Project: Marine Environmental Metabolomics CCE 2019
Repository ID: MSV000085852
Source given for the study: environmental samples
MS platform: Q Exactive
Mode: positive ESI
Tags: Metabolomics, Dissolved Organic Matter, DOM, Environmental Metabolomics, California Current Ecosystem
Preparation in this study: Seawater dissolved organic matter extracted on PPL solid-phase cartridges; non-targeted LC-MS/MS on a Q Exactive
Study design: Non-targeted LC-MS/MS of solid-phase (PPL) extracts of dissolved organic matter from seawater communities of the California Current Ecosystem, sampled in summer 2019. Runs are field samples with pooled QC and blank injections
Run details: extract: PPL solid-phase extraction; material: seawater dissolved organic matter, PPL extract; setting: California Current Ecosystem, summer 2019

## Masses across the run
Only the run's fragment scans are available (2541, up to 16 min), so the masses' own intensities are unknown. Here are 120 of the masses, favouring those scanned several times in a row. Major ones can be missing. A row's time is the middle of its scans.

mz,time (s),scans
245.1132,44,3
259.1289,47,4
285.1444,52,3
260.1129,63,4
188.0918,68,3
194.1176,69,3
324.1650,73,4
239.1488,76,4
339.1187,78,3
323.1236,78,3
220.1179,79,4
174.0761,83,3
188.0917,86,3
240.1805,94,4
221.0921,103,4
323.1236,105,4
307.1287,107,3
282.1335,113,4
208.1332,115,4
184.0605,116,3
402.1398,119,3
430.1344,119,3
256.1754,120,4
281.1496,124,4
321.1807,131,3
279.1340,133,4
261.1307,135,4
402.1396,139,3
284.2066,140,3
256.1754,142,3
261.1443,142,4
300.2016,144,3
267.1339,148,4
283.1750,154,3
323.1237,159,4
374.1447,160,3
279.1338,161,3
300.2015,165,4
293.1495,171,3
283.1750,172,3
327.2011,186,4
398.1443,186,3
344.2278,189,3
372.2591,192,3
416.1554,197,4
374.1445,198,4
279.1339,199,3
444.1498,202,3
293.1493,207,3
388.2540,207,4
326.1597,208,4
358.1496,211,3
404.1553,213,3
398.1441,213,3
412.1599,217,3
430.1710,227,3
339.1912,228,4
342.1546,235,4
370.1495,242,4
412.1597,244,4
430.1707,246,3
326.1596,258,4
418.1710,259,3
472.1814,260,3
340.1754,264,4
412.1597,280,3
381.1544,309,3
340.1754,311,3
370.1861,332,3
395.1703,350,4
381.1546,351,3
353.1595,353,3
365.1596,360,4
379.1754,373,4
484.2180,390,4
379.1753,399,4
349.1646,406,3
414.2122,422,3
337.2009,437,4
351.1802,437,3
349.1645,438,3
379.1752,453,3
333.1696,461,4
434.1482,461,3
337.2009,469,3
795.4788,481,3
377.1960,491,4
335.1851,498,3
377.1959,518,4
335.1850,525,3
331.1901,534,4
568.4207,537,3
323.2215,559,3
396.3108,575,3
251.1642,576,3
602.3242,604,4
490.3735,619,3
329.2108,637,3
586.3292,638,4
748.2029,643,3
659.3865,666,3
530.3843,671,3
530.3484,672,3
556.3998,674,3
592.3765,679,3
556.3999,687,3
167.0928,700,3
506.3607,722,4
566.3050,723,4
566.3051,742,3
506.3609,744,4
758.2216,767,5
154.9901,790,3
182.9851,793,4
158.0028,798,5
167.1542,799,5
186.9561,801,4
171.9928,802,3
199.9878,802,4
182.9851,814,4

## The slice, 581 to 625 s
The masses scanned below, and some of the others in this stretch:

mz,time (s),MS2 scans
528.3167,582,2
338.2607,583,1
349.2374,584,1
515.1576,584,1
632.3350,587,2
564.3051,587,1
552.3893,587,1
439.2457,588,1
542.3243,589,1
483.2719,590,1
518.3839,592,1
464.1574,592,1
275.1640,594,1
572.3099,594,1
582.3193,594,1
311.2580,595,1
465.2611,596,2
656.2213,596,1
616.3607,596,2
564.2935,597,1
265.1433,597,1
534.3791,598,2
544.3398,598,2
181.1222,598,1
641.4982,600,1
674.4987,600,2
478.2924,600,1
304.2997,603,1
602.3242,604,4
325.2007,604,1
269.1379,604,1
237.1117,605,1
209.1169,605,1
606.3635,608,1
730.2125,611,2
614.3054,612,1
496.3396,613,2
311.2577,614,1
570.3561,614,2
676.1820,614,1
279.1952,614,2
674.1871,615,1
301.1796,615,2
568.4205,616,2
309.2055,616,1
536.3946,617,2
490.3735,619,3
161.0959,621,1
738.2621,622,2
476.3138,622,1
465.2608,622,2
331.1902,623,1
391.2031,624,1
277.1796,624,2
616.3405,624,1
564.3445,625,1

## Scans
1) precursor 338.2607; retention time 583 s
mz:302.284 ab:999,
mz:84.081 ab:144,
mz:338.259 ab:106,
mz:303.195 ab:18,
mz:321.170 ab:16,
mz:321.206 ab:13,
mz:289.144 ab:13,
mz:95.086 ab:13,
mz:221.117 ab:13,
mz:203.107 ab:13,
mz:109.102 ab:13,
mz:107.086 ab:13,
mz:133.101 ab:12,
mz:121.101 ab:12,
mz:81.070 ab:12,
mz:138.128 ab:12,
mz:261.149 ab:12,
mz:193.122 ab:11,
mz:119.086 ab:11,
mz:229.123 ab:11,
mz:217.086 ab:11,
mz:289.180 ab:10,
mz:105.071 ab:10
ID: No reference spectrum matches. Ranked ion formulas (unconfirmed): C21H37ClN+ 0.15. Losses from the precursor: HCl to 302.284. Low-mass fragments fit 84.081 C5H10N+.

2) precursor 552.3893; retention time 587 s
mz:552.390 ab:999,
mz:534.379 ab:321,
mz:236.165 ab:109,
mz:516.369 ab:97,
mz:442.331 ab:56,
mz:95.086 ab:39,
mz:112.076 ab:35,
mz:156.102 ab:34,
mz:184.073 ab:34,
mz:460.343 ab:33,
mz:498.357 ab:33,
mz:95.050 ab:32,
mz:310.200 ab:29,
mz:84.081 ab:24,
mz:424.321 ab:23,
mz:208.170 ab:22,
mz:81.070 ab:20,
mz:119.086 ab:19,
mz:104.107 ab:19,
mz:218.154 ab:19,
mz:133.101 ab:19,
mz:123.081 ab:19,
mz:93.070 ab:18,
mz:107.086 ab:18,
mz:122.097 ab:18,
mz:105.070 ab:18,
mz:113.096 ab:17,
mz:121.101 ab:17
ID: Composition C31H54NO7+; not identified further.
Peak formulas, by exact mass:
- 81.070 C6H9+
- 84.081 C5H10N+
- 93.070 C7H9+
- 95.050 C6H7O+
- 95.086 C7H11+
- 104.107 C5H14NO+
- 105.070 C8H9+
- 107.086 C8H11+
- 112.076 C6H10NO+
- 113.096 C7H13O+
- 119.086 C9H11+
- 121.101 C9H13+
- 122.097 C8H12N+
- 123.081 C8H11O+
- 133.101 C10H13+
- 156.102 C8H14NO2+
- 208.170 C13H22NO+
- 218.154 C14H20NO+
- 236.165 C14H22NO2+
- 460.343 C28H46NO4+
- 498.357 C28H50O7+•
- 516.369 C31H50NO5+
- 534.379 C31H52NO6+
- 552.390 C31H54NO7+ precursor

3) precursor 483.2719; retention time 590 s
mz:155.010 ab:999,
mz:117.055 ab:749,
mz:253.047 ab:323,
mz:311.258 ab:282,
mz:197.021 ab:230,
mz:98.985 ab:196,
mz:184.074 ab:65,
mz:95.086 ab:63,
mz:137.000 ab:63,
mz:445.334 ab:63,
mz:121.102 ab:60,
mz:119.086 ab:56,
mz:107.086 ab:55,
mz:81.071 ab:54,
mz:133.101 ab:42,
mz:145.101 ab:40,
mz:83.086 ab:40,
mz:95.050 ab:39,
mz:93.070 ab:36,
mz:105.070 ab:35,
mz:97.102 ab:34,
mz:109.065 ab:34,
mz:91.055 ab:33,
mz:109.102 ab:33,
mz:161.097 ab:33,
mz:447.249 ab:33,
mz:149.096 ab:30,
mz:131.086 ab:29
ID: [M+H]+ of LPG 16:1, C22H43O9P.
Peak formulas, by exact mass:
- 81.071 C6H9+
- 95.086 C7H11+
- 98.985 H4O4P+
- 107.086 C8H11+
- 117.055 C5H9O3+
- 119.086 C9H11+
- 121.102 C9H13+
- 133.101 C10H13+
- 137.000 C3H6O4P+
- 155.010 C3H8O5P+
- 197.021 C5H10O6P+
- 253.047 C8H14O7P+
- 311.258 C19H35O3+

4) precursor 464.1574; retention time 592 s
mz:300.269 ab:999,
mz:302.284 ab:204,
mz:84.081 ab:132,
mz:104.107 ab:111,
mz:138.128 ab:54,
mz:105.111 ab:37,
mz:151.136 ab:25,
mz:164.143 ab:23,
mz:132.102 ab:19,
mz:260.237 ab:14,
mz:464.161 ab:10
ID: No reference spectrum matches. Formula: undetermined. Low-mass fragments fit 138.128 C9H16N+, 104.107 C5H14NO+, 84.081 C5H10N+.

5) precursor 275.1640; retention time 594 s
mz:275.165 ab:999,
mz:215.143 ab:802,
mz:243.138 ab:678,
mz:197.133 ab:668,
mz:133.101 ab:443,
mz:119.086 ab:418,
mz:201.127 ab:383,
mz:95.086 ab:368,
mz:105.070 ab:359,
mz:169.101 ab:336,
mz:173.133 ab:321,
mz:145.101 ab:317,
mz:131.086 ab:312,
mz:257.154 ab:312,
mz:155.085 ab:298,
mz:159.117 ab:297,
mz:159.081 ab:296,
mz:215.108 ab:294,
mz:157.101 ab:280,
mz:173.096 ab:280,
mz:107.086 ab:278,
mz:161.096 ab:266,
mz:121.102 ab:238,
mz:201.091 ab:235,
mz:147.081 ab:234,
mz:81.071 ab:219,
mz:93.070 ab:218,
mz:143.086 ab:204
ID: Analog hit: 7-hydroxy-1,4a-dimethyl-9-oxo-7-propan-2-yl-2,3,4,4b,5,6,10,10a-octahydrophenanthrene-1-carboxylic acid | CC(C)C1(O)C=C2C(=O)CC3C(C)(C(=O)O)CCCC3(C)C2CC1 | [M+H-H2O]+ | delta -42.0470 | -C3H6. Ion formula C17H23O3+. The link is tentative.
Peak formulas, by exact mass:
- 81.071 C6H9+
- 93.070 C7H9+
- 95.086 C7H11+
- 105.070 C8H9+
- 107.086 C8H11+
- 119.086 C9H11+
- 121.102 C9H13+
- 131.086 C10H11+
- 133.101 C10H13+
- 143.086 C11H11+
- 147.081 C10H11O+
- 155.085 C12H11+
- 157.101 C12H13+
- 159.081 C11H11O+
- 159.117 C12H15+
- 161.096 C11H13O+
- 169.101 C13H13+
- 173.096 C12H13O+
- 173.133 C13H17+
- 197.133 C15H17+
- 201.127 C14H17O+
- 215.143 C15H19O+
- 257.154 C17H21O2+
- 275.165 C17H23O3+ precursor

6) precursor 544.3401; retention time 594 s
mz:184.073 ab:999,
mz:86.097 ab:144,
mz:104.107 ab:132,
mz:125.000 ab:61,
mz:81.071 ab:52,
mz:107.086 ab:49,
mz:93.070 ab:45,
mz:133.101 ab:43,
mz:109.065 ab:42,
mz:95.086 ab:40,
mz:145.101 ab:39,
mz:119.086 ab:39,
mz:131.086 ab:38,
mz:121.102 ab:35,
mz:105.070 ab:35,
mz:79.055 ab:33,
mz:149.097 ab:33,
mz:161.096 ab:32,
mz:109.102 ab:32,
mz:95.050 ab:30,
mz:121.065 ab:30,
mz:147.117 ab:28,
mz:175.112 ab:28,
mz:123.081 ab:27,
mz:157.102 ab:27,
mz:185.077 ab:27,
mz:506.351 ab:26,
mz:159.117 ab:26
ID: Lipid: LPC 20:4 (C28H50NO7P, [M+H]+).
Peak formulas, by exact mass:
- 81.071 C6H9+
- 86.097 C5H12N+
- 93.070 C7H9+
- 95.086 C7H11+
- 104.107 C5H14NO+
- 107.086 C8H11+
- 109.065 C7H9O+
- 125.000 C2H6O4P+
- 133.101 C10H13+
- 184.073 C5H15NO4P+

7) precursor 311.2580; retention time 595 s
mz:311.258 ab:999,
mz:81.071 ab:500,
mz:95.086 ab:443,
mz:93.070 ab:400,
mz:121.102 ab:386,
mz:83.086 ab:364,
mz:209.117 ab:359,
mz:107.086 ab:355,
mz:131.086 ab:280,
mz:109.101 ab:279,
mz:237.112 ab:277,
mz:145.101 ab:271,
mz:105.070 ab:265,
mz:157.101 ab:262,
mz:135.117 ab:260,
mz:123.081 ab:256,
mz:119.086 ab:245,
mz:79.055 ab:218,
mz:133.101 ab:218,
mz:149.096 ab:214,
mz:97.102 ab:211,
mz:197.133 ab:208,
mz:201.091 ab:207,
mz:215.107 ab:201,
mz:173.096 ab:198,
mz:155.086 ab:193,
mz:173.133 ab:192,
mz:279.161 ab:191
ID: Composition C19H35O3+; not identified further. Possibly formed in the source.
Peak formulas, by exact mass:
- 79.055 C6H7+
- 81.071 C6H9+
- 83.086 C6H11+
- 93.070 C7H9+
- 95.086 C7H11+
- 97.102 C7H13+
- 105.070 C8H9+
- 107.086 C8H11+
- 109.101 C8H13+
- 119.086 C9H11+
- 121.102 C9H13+
- 123.081 C8H11O+
- 131.086 C10H11+
- 133.101 C10H13+
- 135.117 C10H15+
- 149.096 C10H13O+
- 157.101 C12H13+
- 311.258 C19H35O3+ precursor

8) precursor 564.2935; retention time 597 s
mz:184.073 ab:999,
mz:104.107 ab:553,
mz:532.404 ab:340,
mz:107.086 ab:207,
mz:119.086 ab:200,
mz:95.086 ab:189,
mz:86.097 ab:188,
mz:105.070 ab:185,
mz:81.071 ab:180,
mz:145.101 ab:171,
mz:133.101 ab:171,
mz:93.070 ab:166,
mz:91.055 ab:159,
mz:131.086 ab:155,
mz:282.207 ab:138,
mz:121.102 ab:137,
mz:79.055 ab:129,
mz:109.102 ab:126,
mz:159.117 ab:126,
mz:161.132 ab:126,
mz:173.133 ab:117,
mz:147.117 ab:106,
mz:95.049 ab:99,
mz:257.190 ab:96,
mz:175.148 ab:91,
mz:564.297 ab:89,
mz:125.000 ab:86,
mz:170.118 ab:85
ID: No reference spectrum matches. Formula: undetermined. Low-mass fragments fit 173.133 C13H17+, 170.118 C9H16NO2+, 147.117 C11H15+, 133.101 C10H13+, 131.086 C10H11+, 121.102 C9H13+, 119.086 C9H11+, 109.102 C8H13+, 107.086 C8H11+, 105.070 C8H9+, 104.107 C5H14NO+, 95.086 C7H11+, 95.049 C6H7O+, 93.070 C7H9+, 91.055 C7H7+, 86.097 C5H12N+, 81.071 C6H9+, 79.055 C6H7+. Often a marker: 104.107 (choline), 91.055 (benzyl or tropylium); isomers are possible.

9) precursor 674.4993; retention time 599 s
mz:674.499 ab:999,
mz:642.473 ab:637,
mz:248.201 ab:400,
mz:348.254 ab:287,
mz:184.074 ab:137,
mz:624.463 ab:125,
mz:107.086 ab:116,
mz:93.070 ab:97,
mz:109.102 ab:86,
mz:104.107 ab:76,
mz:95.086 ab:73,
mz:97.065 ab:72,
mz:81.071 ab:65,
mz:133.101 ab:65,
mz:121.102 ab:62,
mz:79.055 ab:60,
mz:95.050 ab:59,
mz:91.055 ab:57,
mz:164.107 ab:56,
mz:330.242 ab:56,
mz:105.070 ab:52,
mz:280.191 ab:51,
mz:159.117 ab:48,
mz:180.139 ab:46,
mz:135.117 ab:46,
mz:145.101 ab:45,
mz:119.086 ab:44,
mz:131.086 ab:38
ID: Best ion formula, uncertain: C40H68NO7+.
Peak formulas, by exact mass:
- 79.055 C6H7+
- 81.071 C6H9+
- 91.055 C7H7+
- 93.070 C7H9+
- 95.050 C6H7O+
- 95.086 C7H11+
- 97.065 C6H9O+
- 104.107 C5H14NO+
- 105.070 C8H9+
- 107.086 C8H11+
- 109.102 C8H13+
- 119.086 C9H11+
- 121.102 C9H13+
- 131.086 C10H11+
- 133.101 C10H13+
- 135.117 C10H15+
- 159.117 C12H15+
- 164.107 C10H14NO+
- 180.139 C11H18NO+
- 248.201 C16H26NO+
- 280.191 C16H26NO3+
- 348.254 C21H34NO3+
- 624.463 C39H62NO5+
- 642.473 C39H64NO6+
- 674.499 C40H68NO7+ precursor

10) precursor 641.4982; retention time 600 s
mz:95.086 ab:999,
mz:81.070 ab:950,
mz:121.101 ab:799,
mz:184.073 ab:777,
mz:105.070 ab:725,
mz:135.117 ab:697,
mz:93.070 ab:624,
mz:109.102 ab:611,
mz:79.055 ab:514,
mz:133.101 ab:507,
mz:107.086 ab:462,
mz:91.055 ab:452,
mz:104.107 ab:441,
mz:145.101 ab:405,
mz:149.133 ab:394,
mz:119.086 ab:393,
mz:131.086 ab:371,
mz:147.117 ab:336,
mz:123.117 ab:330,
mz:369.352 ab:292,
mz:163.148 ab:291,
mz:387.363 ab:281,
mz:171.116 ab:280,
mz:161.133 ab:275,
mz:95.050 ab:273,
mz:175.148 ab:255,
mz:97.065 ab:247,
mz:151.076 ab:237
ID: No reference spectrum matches. Formula: undetermined. Low-mass fragments fit 163.148 C12H19+, 161.133 C12H17+, 149.133 C11H17+, 147.117 C11H15+, 135.117 C10H15+, 131.086 C10H11+, 123.117 C9H15+, 121.101 C9H13+, 119.086 C9H11+, 109.102 C8H13+, 107.086 C8H11+, 105.070 C8H9+, 104.107 C5H14NO+, 97.065 C6H9O+, 95.086 C7H11+, 95.050 C6H7O+, 93.070 C7H9+, 91.055 C7H7+, 81.070 C6H9+. Often a marker: 104.107 (choline), 91.055 (benzyl or tropylium); isomers are possible.

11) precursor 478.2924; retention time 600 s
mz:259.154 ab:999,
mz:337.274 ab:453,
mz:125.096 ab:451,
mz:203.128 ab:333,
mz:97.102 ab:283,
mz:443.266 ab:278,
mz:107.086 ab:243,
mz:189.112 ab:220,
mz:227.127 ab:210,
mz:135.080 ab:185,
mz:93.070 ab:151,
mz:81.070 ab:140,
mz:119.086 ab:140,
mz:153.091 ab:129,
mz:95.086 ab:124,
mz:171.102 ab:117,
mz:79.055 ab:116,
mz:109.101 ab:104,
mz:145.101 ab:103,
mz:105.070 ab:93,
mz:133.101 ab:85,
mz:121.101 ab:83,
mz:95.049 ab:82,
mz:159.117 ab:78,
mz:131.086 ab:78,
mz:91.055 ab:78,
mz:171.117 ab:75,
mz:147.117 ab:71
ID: Fragments are those of a lysophosphatidylethanolamine. Mass fits LPE 18:2, C23H44NO7P, as [M+H]+. The chain is known only by its carbons and double bonds.
Peak formulas, by exact mass:
- 79.055 C6H7+
- 81.070 C6H9+
- 91.055 C7H7+
- 93.070 C7H9+
- 95.049 C6H7O+
- 95.086 C7H11+
- 97.102 C7H13+
- 105.070 C8H9+
- 107.086 C8H11+
- 109.101 C8H13+
- 119.086 C9H11+
- 121.101 C9H13+
- 125.096 C8H13O+
- 131.086 C10H11+
- 133.101 C10H13+
- 135.080 C9H11O+
- 147.117 C11H15+
- 153.091 C9H13O2+
- 159.117 C12H15+
- 171.102 C9H15O3+
- 171.117 C13H15+
- 189.112 C9H17O4+
- 203.128 C10H19O4+
- 337.274 C21H37O3+

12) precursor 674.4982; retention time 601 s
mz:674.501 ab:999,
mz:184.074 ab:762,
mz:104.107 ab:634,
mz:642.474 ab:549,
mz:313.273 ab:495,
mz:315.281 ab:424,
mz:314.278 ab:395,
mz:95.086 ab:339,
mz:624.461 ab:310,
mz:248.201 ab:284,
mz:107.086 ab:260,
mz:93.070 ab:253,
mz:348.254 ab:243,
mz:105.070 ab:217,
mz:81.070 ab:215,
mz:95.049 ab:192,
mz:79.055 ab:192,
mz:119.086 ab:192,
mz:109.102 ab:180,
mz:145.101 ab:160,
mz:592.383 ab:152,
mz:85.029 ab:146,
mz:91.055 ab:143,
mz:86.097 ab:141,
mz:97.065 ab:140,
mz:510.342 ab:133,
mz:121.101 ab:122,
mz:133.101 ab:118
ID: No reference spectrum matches. Formula: undetermined. Losses from the precursor: CH4O to 642.474. Low-mass fragments fit 133.101 C10H13+, 121.101 C9H13+, 119.086 C9H11+, 109.102 C8H13+, 107.086 C8H11+, 105.070 C8H9+, 104.107 C5H14NO+, 97.065 C6H9O+, 95.086 C7H11+, 95.049 C6H7O+, 93.070 C7H9+, 91.055 C7H7+, 86.097 C5H12N+, 85.029 C4H5O2+, 81.070 C6H9+, 79.055 C6H7+. Often a marker: 104.107 (choline), 91.055 (benzyl or tropylium); isomers are possible.

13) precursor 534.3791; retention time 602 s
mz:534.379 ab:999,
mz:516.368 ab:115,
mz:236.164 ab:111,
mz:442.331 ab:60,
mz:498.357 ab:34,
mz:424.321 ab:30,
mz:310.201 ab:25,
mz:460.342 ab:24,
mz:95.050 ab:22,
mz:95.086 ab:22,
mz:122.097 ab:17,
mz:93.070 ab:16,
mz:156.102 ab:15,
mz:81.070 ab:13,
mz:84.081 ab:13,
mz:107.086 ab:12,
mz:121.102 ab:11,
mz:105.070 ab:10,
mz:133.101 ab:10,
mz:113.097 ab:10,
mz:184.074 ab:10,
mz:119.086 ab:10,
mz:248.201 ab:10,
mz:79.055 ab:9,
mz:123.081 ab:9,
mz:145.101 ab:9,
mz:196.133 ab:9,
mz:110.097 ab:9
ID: Composition C31H52NO6+; not identified further.
Peak formulas, by exact mass:
- 79.055 C6H7+
- 81.070 C6H9+
- 84.081 C5H10N+
- 93.070 C7H9+
- 95.050 C6H7O+
- 95.086 C7H11+
- 105.070 C8H9+
- 107.086 C8H11+
- 110.097 C7H12N+
- 113.097 C7H13O+
- 119.086 C9H11+
- 121.102 C9H13+
- 122.097 C8H12N+
- 123.081 C8H11O+
- 133.101 C10H13+
- 156.102 C8H14NO2+
- 196.133 C11H18NO2+
- 236.164 C14H22NO2+
- 248.201 C16H26NO+
- 310.201 C17H28NO4+
- 424.321 C28H42NO2+
- 442.331 C28H44NO3+
- 516.368 C31H50NO5+
- 534.379 C31H52NO6+ precursor

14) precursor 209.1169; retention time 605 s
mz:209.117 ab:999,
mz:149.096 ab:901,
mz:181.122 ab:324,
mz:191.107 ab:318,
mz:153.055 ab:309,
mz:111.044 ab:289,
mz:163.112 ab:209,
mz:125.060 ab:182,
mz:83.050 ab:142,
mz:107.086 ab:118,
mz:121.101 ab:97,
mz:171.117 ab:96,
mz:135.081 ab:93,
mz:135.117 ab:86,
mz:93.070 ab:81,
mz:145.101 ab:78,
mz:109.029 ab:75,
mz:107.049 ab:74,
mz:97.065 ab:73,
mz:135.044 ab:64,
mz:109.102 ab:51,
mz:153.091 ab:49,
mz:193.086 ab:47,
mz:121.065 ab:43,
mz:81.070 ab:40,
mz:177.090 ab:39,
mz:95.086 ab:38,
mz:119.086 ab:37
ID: Composition C12H17O3+; not identified further.
Peak formulas, by exact mass:
- 81.070 C6H9+
- 83.050 C5H7O+
- 93.070 C7H9+
- 95.086 C7H11+
- 97.065 C6H9O+
- 107.049 C7H7O+
- 107.086 C8H11+
- 109.029 C6H5O2+
- 109.102 C8H13+
- 111.044 C6H7O2+
- 119.086 C9H11+
- 121.065 C8H9O+
- 121.101 C9H13+
- 125.060 C7H9O2+
- 135.044 C8H7O2+
- 135.081 C9H11O+
- 135.117 C10H15+
- 149.096 C10H13O+
- 153.055 C8H9O3+
- 153.091 C9H13O2+
- 163.112 C11H15O+
- 181.122 C11H17O2+
- 191.107 C12H15O2+
- 193.086 C11H13O3+
- 209.117 C12H17O3+ precursor

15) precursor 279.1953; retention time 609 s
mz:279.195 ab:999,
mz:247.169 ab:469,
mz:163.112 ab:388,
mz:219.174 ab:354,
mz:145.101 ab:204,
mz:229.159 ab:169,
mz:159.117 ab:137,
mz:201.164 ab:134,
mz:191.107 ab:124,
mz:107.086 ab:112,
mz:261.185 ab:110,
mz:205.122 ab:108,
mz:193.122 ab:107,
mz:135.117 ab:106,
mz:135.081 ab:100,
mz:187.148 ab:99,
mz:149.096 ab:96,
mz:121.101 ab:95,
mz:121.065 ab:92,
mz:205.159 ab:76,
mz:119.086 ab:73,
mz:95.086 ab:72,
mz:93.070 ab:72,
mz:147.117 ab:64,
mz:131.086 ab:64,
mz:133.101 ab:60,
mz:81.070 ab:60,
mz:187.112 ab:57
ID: Composition C17H27O3+; not identified further.
Peak formulas, by exact mass:
- 81.070 C6H9+
- 93.070 C7H9+
- 95.086 C7H11+
- 107.086 C8H11+
- 119.086 C9H11+
- 121.065 C8H9O+
- 121.101 C9H13+
- 131.086 C10H11+
- 133.101 C10H13+
- 135.081 C9H11O+
- 135.117 C10H15+
- 147.117 C11H15+
- 149.096 C10H13O+
- 159.117 C12H15+
- 163.112 C11H15O+
- 187.148 C14H19+
- 191.107 C12H15O2+
- 193.122 C12H17O2+
- 201.164 C15H21+
- 205.122 C13H17O2+
- 205.159 C14H21O+
- 219.174 C15H23O+
- 229.159 C16H21O+
- 247.169 C16H23O2+
- 261.185 C17H25O2+
- 279.195 C17H27O3+ precursor

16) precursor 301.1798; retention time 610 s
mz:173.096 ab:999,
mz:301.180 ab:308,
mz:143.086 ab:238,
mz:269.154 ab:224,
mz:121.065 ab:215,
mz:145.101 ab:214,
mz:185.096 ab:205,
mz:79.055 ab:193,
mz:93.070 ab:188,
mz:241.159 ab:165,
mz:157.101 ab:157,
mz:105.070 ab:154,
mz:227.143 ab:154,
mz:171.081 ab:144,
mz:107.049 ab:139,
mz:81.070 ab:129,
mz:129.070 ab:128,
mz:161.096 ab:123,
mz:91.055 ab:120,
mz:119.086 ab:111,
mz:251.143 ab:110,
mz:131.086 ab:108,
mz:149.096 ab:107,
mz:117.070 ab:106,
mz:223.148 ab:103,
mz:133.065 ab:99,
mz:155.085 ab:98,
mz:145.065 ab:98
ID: Composition C19H25O3+; not identified further.
Peak formulas, by exact mass:
- 79.055 C6H7+
- 81.070 C6H9+
- 91.055 C7H7+
- 93.070 C7H9+
- 105.070 C8H9+
- 107.049 C7H7O+
- 117.070 C9H9+
- 119.086 C9H11+
- 121.065 C8H9O+
- 129.070 C10H9+
- 131.086 C10H11+
- 133.065 C9H9O+
- 143.086 C11H11+
- 145.065 C10H9O+
- 149.096 C10H13O+
- 155.085 C12H11+
- 157.101 C12H13+
- 161.096 C11H13O+
- 171.081 C12H11O+
- 173.096 C12H13O+
- 185.096 C13H13O+
- 223.148 C17H19+
- 227.143 C16H19O+
- 241.159 C17H21O+
- 251.143 C18H19O+
- 269.154 C18H21O2+
- 301.180 C19H25O3+ precursor

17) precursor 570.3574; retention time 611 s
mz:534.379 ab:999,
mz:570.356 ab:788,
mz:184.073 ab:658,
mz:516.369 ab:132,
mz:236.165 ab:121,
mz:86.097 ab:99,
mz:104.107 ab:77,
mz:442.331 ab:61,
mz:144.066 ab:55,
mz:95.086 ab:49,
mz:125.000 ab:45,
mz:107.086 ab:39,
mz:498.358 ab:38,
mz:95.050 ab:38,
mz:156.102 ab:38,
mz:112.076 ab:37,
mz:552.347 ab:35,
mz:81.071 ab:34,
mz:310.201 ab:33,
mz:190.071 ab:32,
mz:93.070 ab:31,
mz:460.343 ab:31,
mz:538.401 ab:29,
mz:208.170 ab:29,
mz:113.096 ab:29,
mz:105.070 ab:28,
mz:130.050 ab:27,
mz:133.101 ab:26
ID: Level 3: LPC 22:5 | C30H52NO7P | [M+H]+. Double-bond position and branching are not determined.
Peak formulas, by exact mass:
- 86.097 C5H12N+
- 95.086 C7H11+
- 104.107 C5H14NO+
- 125.000 C2H6O4P+
- 144.066 C6H10NO3+
- 184.073 C5H15NO4P+
- 236.165 C14H22NO2+
- 570.356 C30H53NO7P+ precursor

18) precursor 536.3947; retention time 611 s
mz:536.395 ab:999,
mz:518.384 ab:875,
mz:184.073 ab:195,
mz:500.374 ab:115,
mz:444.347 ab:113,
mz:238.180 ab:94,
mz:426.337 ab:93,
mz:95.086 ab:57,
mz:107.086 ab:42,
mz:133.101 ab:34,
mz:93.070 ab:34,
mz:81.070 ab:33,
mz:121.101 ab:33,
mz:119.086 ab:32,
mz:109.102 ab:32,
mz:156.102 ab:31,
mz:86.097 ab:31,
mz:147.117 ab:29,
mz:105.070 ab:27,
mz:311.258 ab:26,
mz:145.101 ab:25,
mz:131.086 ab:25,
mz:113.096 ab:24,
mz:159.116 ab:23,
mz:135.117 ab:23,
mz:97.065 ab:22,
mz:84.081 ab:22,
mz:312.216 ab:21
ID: Best ion formula, uncertain: C31H54NO6+.
Peak formulas, by exact mass:
- 95.086 C7H11+
- 107.086 C8H11+
- 238.180 C14H24NO2+
- 426.337 C28H44NO2+
- 500.374 C31H50NO4+
- 518.384 C31H52NO5+
- 536.395 C31H54NO6+ precursor

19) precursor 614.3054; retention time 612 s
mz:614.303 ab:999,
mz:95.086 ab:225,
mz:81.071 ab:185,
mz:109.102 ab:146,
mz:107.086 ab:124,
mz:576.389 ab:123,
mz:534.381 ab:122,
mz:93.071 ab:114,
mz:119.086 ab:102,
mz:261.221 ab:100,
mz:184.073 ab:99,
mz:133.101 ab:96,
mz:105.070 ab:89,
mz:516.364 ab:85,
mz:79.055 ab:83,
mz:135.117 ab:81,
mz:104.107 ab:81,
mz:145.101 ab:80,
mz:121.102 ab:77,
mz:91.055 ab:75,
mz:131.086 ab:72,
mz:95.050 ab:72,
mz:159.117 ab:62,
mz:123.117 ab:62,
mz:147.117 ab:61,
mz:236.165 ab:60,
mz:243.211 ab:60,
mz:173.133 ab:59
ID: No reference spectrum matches. Formula: undetermined. Low-mass fragments fit 173.133 C13H17+, 159.117 C12H15+, 147.117 C11H15+, 135.117 C10H15+, 133.101 C10H13+, 131.086 C10H11+, 123.117 C9H15+, 121.102 C9H13+, 119.086 C9H11+, 109.102 C8H13+, 107.086 C8H11+, 105.070 C8H9+, 104.107 C5H14NO+, 95.086 C7H11+, 95.050 C6H7O+, 93.071 C7H9+, 91.055 C7H7+, 81.071 C6H9+. Often a marker: 104.107 (choline), 91.055 (benzyl or tropylium); isomers are possible.

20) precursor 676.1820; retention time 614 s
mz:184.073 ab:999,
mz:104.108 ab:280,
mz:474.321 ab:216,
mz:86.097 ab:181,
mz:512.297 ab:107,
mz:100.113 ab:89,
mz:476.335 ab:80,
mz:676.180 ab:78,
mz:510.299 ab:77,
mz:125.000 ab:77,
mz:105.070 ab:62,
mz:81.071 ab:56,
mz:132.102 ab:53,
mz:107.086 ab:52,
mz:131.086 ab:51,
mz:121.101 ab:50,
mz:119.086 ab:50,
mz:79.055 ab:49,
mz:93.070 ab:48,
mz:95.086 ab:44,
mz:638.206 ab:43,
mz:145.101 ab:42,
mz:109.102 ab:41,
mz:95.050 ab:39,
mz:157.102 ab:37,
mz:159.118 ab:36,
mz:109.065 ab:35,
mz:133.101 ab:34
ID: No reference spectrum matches. Ranked ion formulas (unconfirmed): C22H40NNaO19P+ 0.09. Low-mass fragments fit 132.102 C6H14NO2+, 131.086 C10H11+, 121.101 C9H13+, 107.086 C8H11+, 105.070 C8H9+, 104.108 C5H14NO+, 100.113 C6H14N+, 86.097 C5H12N+, 81.071 C6H9+. Often a marker: 104.108 (choline); isomers are possible.

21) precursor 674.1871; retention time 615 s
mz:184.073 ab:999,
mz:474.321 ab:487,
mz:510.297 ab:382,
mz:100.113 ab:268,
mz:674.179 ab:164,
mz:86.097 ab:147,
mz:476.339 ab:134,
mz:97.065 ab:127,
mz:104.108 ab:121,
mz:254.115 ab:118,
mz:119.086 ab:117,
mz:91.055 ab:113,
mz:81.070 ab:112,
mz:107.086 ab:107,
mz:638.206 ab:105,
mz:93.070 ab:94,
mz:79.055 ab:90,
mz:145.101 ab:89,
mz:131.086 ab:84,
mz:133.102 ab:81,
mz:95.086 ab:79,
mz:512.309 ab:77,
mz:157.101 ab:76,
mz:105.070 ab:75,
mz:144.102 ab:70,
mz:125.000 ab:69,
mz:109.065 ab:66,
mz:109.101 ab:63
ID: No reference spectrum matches. Formula: undetermined. Low-mass fragments fit 144.102 C7H14NO2+, 133.102 C10H13+, 131.086 C10H11+, 119.086 C9H11+, 109.101 C8H13+, 109.065 C7H9O+, 107.086 C8H11+, 105.070 C8H9+, 104.108 C5H14NO+, 100.113 C6H14N+, 97.065 C6H9O+, 95.086 C7H11+, 93.070 C7H9+, 91.055 C7H7+, 86.097 C5H12N+, 81.070 C6H9+, 79.055 C6H7+.

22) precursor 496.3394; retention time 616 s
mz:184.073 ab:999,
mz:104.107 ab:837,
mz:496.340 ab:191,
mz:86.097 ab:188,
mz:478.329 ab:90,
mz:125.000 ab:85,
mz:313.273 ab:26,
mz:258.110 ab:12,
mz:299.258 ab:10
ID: Lipid: LPC 16:0 (C24H50NO7P, [M+H]+).
Peak formulas, by exact mass:
- 86.097 C5H12N+
- 104.107 C5H14NO+
- 125.000 C2H6O4P+
- 184.073 C5H15NO4P+
- 478.329 C24H49NO6P+
- 496.340 C24H51NO7P+ precursor

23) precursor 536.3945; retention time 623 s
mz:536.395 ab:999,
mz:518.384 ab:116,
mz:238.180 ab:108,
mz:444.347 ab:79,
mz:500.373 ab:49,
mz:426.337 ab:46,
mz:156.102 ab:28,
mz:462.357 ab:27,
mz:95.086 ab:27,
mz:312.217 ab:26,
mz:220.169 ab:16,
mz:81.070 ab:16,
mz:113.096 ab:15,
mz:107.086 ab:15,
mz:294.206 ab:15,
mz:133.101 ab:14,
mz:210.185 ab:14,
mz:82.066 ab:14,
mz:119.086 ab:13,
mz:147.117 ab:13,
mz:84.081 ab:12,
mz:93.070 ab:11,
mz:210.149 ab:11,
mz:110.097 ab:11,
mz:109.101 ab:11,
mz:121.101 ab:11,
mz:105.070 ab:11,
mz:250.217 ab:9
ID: Composition C31H54NO6+; not identified further.
Peak formulas, by exact mass:
- 81.070 C6H9+
- 82.066 C5H8N+
- 84.081 C5H10N+
- 93.070 C7H9+
- 95.086 C7H11+
- 105.070 C8H9+
- 107.086 C8H11+
- 109.101 C8H13+
- 110.097 C7H12N+
- 113.096 C7H13O+
- 119.086 C9H11+
- 121.101 C9H13+
- 133.101 C10H13+
- 147.117 C11H15+
- 156.102 C8H14NO2+
- 210.149 C12H20NO2+
- 210.185 C13H24NO+
- 220.169 C14H22NO+
- 238.180 C14H24NO2+
- 250.217 C16H28NO+
- 294.206 C17H28NO3+
- 426.337 C28H44NO2+
- 444.347 C28H46NO3+
- 500.373 C31H50NO4+
- 518.384 C31H52NO5+
- 536.395 C31H54NO6+ precursor

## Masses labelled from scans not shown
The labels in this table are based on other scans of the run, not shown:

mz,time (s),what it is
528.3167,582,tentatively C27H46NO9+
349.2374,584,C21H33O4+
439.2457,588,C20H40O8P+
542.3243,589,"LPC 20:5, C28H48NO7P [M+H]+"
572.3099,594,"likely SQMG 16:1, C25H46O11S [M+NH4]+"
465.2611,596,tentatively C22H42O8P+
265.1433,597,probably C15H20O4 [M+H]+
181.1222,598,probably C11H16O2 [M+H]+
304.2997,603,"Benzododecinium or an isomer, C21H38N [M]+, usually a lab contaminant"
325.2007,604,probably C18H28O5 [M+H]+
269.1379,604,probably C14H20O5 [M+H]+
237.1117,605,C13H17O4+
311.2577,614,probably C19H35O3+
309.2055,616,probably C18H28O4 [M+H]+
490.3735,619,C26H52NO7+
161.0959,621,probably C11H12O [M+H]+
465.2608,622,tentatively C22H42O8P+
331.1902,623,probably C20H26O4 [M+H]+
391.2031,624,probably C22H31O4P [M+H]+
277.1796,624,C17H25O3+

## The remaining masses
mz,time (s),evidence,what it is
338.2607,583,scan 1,unlabelled
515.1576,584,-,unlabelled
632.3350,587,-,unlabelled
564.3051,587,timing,probably [M+Na]+ of the molecule that gives 542.3243 (LPC 20:5)
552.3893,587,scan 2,C31H54NO7+
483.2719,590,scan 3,"LPG 16:1, C22H43O9P [M+H]+"
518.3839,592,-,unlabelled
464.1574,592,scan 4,unlabelled
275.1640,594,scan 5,C17H23O3+
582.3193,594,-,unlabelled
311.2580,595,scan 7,C19H35O3+
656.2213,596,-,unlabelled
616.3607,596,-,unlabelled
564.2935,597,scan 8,unlabelled
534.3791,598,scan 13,C31H52NO6+
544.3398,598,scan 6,"LPC 20:4, C28H50NO7P [M+H]+"
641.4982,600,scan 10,unlabelled
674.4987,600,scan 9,tentatively C40H68NO7+
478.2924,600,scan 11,"LPE 18:2, C23H44NO7P [M+H]+"
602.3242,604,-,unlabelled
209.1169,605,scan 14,C12H17O3+
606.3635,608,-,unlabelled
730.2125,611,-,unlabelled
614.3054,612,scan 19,unlabelled
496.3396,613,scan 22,"LPC 16:0, C24H50NO7P [M+H]+"
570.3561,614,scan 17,"LPC 22:5, C30H52NO7P [M+H]+"
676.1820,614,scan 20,unlabelled
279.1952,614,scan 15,C17H27O3+
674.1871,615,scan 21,unlabelled
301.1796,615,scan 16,C19H25O3+
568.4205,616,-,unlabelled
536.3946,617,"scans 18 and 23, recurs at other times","tentatively C31H54NO6+ (perhaps background, or a peak's tail)"
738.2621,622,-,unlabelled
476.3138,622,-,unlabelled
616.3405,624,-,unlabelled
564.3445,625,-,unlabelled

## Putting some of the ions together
- At 589 s, 2 masses probably come from one molecule, LPC 20:5 (C28H48NO7P): 542.3243 [M+H]+ and 564.3051 [M+Na]+.